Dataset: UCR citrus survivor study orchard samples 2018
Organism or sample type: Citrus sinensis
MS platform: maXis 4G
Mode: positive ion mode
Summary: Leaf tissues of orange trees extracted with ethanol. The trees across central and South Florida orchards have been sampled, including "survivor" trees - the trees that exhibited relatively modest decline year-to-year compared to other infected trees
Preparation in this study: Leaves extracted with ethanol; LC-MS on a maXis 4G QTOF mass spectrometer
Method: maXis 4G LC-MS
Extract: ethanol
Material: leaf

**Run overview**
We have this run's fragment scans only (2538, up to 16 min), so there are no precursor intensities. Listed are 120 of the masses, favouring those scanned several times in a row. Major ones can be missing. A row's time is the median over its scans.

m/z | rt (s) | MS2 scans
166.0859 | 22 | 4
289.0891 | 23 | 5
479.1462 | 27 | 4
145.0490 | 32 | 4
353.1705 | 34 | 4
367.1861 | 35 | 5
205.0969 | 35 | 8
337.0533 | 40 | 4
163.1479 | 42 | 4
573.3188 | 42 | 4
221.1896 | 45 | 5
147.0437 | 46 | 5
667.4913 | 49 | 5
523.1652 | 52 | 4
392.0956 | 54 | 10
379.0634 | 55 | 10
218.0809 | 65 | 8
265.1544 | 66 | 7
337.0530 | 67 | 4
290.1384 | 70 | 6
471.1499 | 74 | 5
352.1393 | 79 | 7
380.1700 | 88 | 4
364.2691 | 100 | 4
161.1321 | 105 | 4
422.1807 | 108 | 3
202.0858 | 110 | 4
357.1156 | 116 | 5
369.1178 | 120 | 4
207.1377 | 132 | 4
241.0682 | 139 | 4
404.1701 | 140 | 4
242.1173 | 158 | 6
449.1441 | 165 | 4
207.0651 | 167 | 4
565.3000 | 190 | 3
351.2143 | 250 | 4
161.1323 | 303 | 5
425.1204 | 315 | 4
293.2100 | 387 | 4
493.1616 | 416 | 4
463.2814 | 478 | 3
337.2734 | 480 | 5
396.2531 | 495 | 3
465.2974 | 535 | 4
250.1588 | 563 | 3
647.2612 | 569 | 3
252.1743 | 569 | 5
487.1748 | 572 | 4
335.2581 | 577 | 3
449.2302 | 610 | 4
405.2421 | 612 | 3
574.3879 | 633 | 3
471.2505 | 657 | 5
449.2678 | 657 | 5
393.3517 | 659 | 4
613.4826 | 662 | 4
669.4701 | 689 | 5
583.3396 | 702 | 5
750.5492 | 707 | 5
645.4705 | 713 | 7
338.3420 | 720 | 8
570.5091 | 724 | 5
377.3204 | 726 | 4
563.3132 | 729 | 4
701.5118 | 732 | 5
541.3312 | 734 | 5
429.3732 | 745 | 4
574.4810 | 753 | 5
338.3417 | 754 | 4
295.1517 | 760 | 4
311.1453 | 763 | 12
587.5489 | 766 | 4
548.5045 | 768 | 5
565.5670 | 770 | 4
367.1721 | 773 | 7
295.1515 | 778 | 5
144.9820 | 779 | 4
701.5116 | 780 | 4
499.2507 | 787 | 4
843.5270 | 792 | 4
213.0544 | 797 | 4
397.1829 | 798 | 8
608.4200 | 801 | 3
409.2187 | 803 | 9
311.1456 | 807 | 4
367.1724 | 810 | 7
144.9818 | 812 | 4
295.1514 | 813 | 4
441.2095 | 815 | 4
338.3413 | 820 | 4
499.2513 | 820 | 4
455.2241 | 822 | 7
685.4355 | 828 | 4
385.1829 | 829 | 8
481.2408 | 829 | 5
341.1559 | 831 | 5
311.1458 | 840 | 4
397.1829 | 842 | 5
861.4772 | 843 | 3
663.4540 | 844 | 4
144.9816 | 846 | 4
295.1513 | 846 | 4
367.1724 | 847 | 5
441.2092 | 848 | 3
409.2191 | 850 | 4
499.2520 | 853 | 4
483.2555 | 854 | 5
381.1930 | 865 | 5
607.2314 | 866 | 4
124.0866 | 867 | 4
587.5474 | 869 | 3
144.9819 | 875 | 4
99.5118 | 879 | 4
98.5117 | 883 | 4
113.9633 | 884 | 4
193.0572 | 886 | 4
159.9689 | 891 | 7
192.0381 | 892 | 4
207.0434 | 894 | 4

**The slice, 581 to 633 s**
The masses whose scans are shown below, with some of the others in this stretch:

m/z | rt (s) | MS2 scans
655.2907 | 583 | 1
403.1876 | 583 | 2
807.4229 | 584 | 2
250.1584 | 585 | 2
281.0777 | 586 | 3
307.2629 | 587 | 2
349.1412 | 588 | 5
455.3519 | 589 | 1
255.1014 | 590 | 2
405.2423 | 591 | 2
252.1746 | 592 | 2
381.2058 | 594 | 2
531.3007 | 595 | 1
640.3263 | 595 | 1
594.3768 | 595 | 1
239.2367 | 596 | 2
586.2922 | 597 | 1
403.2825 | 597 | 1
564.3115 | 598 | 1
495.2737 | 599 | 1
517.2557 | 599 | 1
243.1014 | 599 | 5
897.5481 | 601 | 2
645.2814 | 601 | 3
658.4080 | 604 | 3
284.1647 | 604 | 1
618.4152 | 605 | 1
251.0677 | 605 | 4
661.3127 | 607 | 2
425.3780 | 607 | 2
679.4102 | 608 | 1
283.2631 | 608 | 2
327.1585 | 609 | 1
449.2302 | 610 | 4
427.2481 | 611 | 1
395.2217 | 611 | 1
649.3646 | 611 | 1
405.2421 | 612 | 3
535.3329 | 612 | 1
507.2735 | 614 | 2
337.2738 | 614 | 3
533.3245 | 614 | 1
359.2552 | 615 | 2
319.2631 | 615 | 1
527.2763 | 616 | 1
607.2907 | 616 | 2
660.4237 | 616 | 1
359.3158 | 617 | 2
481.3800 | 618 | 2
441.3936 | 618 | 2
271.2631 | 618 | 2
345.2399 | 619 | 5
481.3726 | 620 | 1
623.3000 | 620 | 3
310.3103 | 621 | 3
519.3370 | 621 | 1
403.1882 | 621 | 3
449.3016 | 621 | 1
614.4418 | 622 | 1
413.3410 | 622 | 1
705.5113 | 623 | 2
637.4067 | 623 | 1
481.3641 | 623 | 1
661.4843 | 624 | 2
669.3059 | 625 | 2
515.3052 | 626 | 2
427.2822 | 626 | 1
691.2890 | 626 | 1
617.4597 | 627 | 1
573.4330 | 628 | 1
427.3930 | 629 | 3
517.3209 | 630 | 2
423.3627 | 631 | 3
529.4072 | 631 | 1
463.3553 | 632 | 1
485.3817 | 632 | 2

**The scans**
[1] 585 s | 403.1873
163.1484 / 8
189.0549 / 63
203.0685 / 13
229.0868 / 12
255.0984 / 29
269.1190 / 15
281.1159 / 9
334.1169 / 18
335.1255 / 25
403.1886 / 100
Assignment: Tentative composition C24H28NaO4+. This ion alone may not settle the call.

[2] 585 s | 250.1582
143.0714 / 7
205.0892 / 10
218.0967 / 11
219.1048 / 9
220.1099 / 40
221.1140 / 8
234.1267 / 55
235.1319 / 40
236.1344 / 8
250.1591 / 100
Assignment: Composition C18H20N+; not identified further. A better scan would help confirm this.

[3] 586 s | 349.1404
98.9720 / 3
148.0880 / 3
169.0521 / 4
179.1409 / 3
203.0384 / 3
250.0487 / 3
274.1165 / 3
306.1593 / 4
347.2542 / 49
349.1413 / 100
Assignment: Tentative composition C20H22NaO4+. A better scan would help confirm this.

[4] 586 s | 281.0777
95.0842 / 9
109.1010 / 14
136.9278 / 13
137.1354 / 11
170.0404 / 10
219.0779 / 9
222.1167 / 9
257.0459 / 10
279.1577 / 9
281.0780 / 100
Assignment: Tentative composition C15H14NaO4+.

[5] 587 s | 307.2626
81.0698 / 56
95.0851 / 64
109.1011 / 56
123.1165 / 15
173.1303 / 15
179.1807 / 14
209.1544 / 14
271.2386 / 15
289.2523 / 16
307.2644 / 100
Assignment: Formula candidates: C20H35O2+ 0.94. The first would be C20H34O2 as [M+H]+. Under C20H35O2+: fragments: 289.2523 C20H33O+, 123.1165 C9H15+, 109.1011 C8H13+, 95.0851 C7H11+, 81.0698 C6H9+. Precursor loses H2O to 289.2523.

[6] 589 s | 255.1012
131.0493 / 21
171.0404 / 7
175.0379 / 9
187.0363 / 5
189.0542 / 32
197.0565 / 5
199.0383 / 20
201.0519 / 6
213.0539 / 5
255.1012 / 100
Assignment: Tentatively 3-(alpha,alpha-dimethylallyl)psoralen, C=CC(C)(C)c1cc2cc3ccoc3cc2oc1=O (C16H14O3, [M+H]+). (p = 0.58). Likely class: Coumarins and derivatives.
Annotated peaks: 255.1012: C16H15O3+ (precursor); 213.0539: C13H9O3+ loss of C3H6; 199.0383: C12H7O3+ loss of C4H8; 189.0542: C11H9O3+ loss of C5H6; 175.0379: C10H7O3+ loss of C6H8; 131.0493: C9H7O+
Possible structures for C16H14O3 [M+H]+ (probability): 3-(alpha,alpha-dimethylallyl)psoralen, C=CC(C)(C)c1cc2cc3ccoc3cc2oc1=O: 0.58; 6-(2,2-dimethylcyclopropyl)furo[3,2-g]chromen-7-one, CC1(C)CC1c1cc2cc3ccoc3cc2oc1=O: 0.07; something else: 0.35

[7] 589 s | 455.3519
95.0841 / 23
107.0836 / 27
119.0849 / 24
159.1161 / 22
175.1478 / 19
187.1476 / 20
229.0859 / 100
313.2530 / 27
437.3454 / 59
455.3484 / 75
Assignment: Composition C30H47O3+; not identified further.

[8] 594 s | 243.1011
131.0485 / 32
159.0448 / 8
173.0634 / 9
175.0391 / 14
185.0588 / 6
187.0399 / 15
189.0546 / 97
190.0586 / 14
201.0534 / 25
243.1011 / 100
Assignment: Composition C15H15O3+; not identified further. A better scan would help confirm this. (p = 0.97).
Annotated peaks: 243.1011: C15H15O3+ (precursor); 201.0534: C12H9O3+ loss of C3H6; 189.0546: C11H9O3+ loss of C4H6; 185.0588: C12H9O2+ loss of C3H6O; 175.0391: C10H7O3+ loss of C5H8; 131.0485: C9H7O+

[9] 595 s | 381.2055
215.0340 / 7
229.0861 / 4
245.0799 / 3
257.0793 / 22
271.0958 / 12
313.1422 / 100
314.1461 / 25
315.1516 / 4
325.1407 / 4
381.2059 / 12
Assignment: C24H29O4+; most likely C24H28O4 as [M+H]+. No structure assigned. (p = 0.86). Likely class: Coumarins and derivatives.
Annotated peaks: 381.2059: C24H29O4+ (precursor); 313.1422: C19H21O4+ loss of C5H8; 271.0958: C16H15O4+; 257.0793: C15H13O4+; 215.0340: C12H7O4+
Possible structures for C24H28O4 [M+H]+ (probability): Ponfolin, C=CC(C)(C)Oc1c2c(c(C(C)(C)C=C)c3oc(=O)ccc13)OC(C)(C)C=C2: 0.48; Clausarin, C=CC(C)(C)c1cc2c(O)c3c(c(C(C)(C)C=C)c2oc1=O)OC(C)(C)C=C3: 0.06; something else: 0.46

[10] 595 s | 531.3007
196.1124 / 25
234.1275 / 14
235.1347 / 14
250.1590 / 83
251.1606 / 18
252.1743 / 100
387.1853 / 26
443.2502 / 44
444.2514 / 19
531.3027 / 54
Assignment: Not annotated.

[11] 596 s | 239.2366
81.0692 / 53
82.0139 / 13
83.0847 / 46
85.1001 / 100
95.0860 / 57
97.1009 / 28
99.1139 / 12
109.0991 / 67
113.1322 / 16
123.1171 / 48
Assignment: Composition C16H31O+; not identified further. (p = 0.98). Likely class: Fatty Acyls. A better scan would help confirm this.
Annotated peaks: 123.1171: C9H15+; 113.1322: C8H17+; 97.1009: C7H13+; 95.0860: C7H11+; 85.1001: C6H13+; 83.0847: C6H11+; 81.0692: C6H9+
Possible structures for C16H32O2 [M+H-H2O]+ (probability): Palmitic acid, CCCCCCCCCCCCCCCC(=O)O: 0.47; 2,3-dimethyltetradecanoic acid, CCCCCCCCCCCC(C)C(C)C(=O)O: 0.05; something else: 0.48

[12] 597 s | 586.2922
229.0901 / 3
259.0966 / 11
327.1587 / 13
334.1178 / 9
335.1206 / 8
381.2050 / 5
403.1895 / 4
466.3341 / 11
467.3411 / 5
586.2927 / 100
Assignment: No annotation.

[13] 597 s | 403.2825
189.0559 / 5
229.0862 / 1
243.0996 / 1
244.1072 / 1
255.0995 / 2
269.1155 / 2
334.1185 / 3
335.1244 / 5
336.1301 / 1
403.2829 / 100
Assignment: Unknown.

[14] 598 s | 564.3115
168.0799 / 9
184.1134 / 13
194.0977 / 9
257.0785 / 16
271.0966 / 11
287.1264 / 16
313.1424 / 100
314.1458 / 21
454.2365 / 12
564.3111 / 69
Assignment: Tentative composition C37H42NO4+. (p = 0.53).
Annotated peaks: 564.3111: C37H42NO4+ (precursor); 454.2365: C30H32NO3+; 313.1424: C19H21O4+; 287.1264: C17H19O4+; 168.0799: C12H10N+

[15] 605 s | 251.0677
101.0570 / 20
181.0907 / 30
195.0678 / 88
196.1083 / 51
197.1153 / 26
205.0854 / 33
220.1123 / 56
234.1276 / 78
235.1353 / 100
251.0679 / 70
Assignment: Unknown.

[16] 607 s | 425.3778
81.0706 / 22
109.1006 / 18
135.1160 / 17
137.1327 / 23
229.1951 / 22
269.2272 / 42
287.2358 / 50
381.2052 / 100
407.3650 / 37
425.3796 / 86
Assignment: Low-mass fragments fit 135.1160 C10H15+, 109.1006 C8H13+.

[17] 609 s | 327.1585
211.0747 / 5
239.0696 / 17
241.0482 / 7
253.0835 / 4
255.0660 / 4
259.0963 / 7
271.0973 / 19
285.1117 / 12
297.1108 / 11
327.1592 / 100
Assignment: C20H23O4+; most likely C20H22O4 as [M+H]+. No structure assigned. (p = 0.99).
Annotated peaks: 327.1592: C20H23O4+ (precursor); 297.1108: C18H17O4+ loss of C2H6; 285.1117: C17H17O4+ loss of C3H6; 259.0963: C15H15O4+ loss of C5H8; 241.0482: C14H9O4+ loss of C6H14; 239.0696: C15H11O3+ loss of C5H12O; 211.0747: C14H11O2+
Possible structures for C20H22O4 [M+H]+ (probability): Dentatin, C=CC(C)(C)c1c2c(c(OC)c3ccc(=O)oc13)C=CC(C)(C)O2: 0.29; C=CC(C)(C)c1c(OC)c2c(c3ccc(=O)oc13)OC(C)(C)C=C2: 0.17; something else: 0.54

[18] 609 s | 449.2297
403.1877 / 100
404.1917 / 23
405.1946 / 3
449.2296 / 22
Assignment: C26H34NaO5+; most likely C26H34O5 as [M+Na]+. No structure assigned. (p = 0.82).
Annotated peaks: 449.2296: C26H34NaO5+ (precursor); 403.1877: C24H28NaO4+ loss of C2H6O

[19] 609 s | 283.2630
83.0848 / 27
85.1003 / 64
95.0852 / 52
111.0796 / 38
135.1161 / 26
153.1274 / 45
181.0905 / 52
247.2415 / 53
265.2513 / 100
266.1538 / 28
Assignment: Composition C18H35O2+; not identified further. (p = 1.00).
Annotated peaks: 265.2513: C18H33O+ loss of H2O; 247.2415: C18H31+ loss of 2 H2O; 153.1274: C10H17O+; 135.1161: C10H15+; 111.0796: C7H11O+; 95.0852: C7H11+; 85.1003: C6H13+; 83.0848: C6H11+

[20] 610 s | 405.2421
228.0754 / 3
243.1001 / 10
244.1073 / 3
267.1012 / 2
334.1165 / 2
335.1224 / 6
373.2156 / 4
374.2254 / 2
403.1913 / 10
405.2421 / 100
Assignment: Precursor loses CH4O to 373.2156.

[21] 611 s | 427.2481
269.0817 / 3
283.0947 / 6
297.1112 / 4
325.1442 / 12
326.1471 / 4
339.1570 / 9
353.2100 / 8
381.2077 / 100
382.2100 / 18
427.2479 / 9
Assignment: Appears at about the same time as scan 18, and together they fit one molecule, C26H34O5, as [M+Na]+ there and [M+H]+ here. The ion is then C26H35O5+.

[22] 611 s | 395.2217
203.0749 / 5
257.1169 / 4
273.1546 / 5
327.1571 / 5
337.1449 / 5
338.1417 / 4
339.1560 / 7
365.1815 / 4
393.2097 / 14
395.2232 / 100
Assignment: Unknown.

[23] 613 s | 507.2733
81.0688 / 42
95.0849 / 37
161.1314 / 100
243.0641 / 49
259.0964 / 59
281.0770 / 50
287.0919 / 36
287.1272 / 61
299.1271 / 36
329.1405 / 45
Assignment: Low-mass fragments fit 161.1314 C12H17+, 95.0849 C7H11+.

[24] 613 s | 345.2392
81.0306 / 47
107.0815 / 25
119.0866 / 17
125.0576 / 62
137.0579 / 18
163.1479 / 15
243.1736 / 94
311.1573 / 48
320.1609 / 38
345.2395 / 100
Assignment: Tentative composition C20H34NaO3+.

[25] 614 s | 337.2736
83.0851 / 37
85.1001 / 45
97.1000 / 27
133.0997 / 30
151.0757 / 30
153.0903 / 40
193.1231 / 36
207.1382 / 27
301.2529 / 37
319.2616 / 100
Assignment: C21H37O3+; most likely C21H36O3 as [M+H]+. No structure assigned. (p = 0.78).
Annotated peaks: 319.2616: C21H35O2+ loss of H2O; 153.0903: C9H13O2+; 151.0757: C9H11O2+; 133.0997: C10H13+; 97.1000: C7H13+; 85.1001: C6H13+; 83.0851: C6H11+

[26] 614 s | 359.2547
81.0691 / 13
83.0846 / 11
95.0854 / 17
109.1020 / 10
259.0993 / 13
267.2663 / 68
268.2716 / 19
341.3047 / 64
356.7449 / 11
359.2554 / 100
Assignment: Appears at about the same time as scan 25, and together they fit one molecule, C21H36O3, as [M+H]+ there and [M+Na]+ here. So this ion is probably C21H36NaO3+.

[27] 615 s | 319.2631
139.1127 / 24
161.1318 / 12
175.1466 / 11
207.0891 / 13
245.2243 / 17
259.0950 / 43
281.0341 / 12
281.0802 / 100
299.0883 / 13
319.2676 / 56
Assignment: Low-mass fragments fit 161.1318 C12H17+.

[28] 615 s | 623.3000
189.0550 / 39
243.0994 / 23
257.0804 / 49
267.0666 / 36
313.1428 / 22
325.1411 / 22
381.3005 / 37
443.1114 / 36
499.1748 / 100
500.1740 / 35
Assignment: Tentative composition C39H43O7+. A better scan would help confirm this.

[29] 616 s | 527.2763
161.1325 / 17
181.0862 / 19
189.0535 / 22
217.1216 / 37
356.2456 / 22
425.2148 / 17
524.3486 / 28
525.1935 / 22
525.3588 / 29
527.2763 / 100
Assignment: Low-mass fragments fit 161.1325 C12H17+.

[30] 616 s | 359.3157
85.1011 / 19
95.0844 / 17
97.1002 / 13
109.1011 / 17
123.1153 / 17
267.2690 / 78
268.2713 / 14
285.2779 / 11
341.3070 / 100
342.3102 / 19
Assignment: Composition C21H43O4+; not identified further. A better scan would help confirm this.

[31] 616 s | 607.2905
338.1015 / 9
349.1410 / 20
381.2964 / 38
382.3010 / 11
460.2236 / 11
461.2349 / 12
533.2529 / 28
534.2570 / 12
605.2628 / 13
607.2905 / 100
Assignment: C36H39N4O5+; most likely C36H38N4O5 as [M+H]+. No structure assigned. A better scan would help confirm this. (p = 0.72).
Annotated peaks: 607.2905: C36H39N4O5+ (precursor); 533.2529: C33H33N4O3+ loss of C3H6O2; 461.2349: C32H31NO2+•; 349.1410: C22H21O4+; 338.1015: C19H16NO5+

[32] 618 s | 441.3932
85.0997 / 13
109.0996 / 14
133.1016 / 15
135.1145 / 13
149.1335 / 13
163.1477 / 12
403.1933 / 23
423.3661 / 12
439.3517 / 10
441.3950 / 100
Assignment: Low-mass fragments fit 163.1477 C12H19+.

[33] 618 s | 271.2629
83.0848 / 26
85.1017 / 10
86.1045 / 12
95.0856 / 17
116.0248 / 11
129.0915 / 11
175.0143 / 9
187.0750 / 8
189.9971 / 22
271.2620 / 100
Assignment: Tentative composition C17H35O2+.

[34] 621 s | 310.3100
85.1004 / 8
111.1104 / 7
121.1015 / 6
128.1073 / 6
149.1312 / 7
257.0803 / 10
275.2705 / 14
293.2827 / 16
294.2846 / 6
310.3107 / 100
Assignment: Likely the lipid FA 20:1 amide (C20H39NO, [M+H]+).

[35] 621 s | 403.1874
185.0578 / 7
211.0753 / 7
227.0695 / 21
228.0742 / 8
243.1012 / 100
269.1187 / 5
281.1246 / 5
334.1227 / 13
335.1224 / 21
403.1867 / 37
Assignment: C24H28NaO4+; most likely C24H28O4 as [M+Na]+. No structure assigned. This ion alone may not settle the call. (p = 0.73).
Annotated peaks: 403.1867: C24H28NaO4+ (precursor); 243.1012: C15H15O3+; 227.0695: C14H11O3+; 211.0753: C14H11O2+

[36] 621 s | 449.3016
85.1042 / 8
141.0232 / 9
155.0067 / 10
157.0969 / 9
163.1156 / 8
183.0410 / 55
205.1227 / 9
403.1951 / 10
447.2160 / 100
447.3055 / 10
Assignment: Low-mass fragments fit 157.0969 C7H13N2O2+.

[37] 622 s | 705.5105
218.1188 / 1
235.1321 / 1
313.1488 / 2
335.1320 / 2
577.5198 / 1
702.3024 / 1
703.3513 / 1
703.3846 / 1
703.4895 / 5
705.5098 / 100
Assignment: No annotation.

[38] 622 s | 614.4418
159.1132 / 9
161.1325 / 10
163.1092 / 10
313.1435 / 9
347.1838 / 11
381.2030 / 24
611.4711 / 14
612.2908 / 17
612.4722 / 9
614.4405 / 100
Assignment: Tentative composition C37H60NO6+. A better scan would help confirm this.

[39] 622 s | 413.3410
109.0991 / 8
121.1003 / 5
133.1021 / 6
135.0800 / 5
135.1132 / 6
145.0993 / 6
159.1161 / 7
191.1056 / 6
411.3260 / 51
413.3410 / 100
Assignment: Tentative composition C28H45O2+.

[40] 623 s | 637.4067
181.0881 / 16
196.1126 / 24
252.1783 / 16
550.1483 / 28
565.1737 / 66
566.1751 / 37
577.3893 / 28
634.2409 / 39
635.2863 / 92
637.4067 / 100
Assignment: Tentative composition C37H58NaO7+. A better scan would help confirm this. Some main peaks are unassigned, so the spectrum may be mixed.

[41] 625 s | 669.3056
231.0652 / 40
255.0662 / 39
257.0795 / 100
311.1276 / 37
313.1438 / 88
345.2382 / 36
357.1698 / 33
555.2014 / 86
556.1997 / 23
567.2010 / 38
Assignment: Tentative composition C40H45O9+. (p = 0.63).
Annotated peaks: 567.2010: C34H31O8+; 555.2014: C33H31O8+; 311.1276: C19H19O4+; 257.0795: C15H13O4+; 231.0652: C13H11O4+

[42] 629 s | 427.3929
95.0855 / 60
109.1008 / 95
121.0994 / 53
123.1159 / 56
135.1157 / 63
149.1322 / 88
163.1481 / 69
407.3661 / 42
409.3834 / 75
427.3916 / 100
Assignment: C30H51O+; most likely C30H50O as [M+H]+. No structure assigned. (p = 1.00).
Annotated peaks: 427.3916: C30H51O+ (precursor); 163.1481: C12H19+; 149.1322: C11H17+; 135.1157: C10H15+; 123.1159: C9H15+; 109.1008: C8H13+; 95.0855: C7H11+
Possible structures for C30H50O [M+H]+ (probability): Friedelin, CC1C(=O)CCC2C1(C)CCC1C2(C)CCC2(C)C3CC(C)(C)CCC3(C)CCC12C: 0.26; beta-amyrin, CC1(C)CCC2(C)CCC3(C)C(=CCC4C5(C)CCC(O)C(C)(C)C5CCC43C)C2C1: 0.12; Simiarenol, CC(C)C1CCC2C1(C)CCC1(C)C3CC=C4C(CCC(O)C4(C)C)C3(C)CCC21C: 0.10; glutinol, CC1(C)CCC2(C)CCC3(C)C4CC=C5C(CCC(O)C5(C)C)C4(C)CCC3(C)C2C1: 0.05; something else: 0.47

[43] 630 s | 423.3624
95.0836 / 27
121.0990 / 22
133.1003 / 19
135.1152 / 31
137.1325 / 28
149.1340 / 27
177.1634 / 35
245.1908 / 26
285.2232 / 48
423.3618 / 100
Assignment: Tentative composition C30H47O+. A better scan would help confirm this.

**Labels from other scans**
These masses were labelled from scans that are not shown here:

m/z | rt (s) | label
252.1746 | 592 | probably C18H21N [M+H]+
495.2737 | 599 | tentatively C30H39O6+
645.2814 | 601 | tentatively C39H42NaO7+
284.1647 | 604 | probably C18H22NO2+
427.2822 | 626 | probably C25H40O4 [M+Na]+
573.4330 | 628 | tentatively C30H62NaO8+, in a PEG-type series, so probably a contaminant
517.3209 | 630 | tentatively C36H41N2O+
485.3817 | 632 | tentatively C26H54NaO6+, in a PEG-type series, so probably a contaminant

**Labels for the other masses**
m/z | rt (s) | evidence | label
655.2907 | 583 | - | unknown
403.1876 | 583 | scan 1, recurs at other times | tentatively C24H28NaO4+ (perhaps background, or a peak's tail)
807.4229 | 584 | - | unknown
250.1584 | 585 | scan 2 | probably C18H20N+
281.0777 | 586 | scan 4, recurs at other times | tentatively C15H14NaO4+ (perhaps background, or a peak's tail)
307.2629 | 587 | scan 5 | unknown
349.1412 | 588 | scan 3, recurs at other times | tentatively C20H22NaO4+ (perhaps background, or a peak's tail)
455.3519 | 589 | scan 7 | probably C30H47O3+
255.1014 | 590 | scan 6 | tentatively 3-(alpha,alpha-dimethylallyl)psoralen, C16H14O3 [M+H]+
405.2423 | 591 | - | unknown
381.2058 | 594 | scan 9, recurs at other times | probably C24H28O4 [M+H]+ (perhaps background, or a peak's tail)
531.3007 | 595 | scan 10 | unknown
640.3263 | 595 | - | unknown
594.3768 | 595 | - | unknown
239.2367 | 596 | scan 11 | probably C16H31O+
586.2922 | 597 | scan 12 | unknown
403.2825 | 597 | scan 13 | unknown
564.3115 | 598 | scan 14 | tentatively C37H42NO4+
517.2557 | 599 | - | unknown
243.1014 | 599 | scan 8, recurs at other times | probably C15H15O3+ (perhaps background, or a peak's tail)
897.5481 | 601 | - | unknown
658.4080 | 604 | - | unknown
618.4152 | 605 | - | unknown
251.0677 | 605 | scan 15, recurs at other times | unknown (perhaps background, or a peak's tail)
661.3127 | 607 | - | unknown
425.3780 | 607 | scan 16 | unknown
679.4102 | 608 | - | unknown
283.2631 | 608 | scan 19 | C18H35O2+
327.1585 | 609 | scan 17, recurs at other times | probably C20H22O4 [M+H]+ (perhaps background, or a peak's tail)
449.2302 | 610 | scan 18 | probably C26H34O5 [M+Na]+
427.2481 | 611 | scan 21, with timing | probably [M+H]+ of the molecule that gives 449.2302 (C26H34O5)
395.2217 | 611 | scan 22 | unknown
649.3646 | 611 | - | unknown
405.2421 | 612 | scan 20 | unknown
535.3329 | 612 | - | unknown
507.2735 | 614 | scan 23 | unknown
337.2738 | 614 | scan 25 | probably C21H36O3 [M+H]+
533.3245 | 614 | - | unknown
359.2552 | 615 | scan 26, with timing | probably [M+Na]+ of the molecule that gives 337.2738 (C21H36O3)
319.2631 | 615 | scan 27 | unknown
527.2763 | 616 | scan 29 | unknown
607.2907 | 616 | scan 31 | probably C36H38N4O5 [M+H]+
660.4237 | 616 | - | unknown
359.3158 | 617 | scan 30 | probably C21H43O4+
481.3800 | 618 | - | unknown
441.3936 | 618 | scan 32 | unknown
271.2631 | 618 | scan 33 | tentatively C17H35O2+
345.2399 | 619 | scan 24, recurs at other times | tentatively C20H34NaO3+ (perhaps background, or a peak's tail)
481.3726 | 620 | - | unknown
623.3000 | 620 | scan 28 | tentatively C39H43O7+
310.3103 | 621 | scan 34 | likely FA 20:1 amide, C20H39NO [M+H]+
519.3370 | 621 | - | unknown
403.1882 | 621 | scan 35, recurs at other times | probably C24H28O4 [M+Na]+ (perhaps background, or a peak's tail)
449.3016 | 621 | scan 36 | unknown
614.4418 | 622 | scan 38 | tentatively C37H60NO6+
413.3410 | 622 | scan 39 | tentatively C28H45O2+
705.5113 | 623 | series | probably a PEG-type polymer or detergent, one of a series with steps of C2H4O
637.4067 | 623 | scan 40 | tentatively C37H58NaO7+ (the spectrum may be mixed)
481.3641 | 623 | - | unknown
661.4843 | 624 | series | probably a PEG-type polymer or detergent, one of a series with steps of C2H4O
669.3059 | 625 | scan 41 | tentatively C40H45O9+
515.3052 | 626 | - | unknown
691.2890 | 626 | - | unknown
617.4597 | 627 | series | probably a PEG-type polymer or detergent, one of a series with steps of C2H4O
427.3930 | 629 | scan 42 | probably C30H50O [M+H]+
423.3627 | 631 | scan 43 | tentatively C30H47O+
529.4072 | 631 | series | probably a PEG-type polymer or detergent, one of a series with steps of C2H4O
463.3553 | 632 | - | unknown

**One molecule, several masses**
- At 610 s, 2 masses probably come from one molecule, C26H34O5: 449.2302 [M+Na]+ and 427.2481 [M+H]+.
- At 614 s, 2 masses probably come from one molecule, C21H36O3: 337.2738 [M+H]+ and 359.2552 [M+Na]+.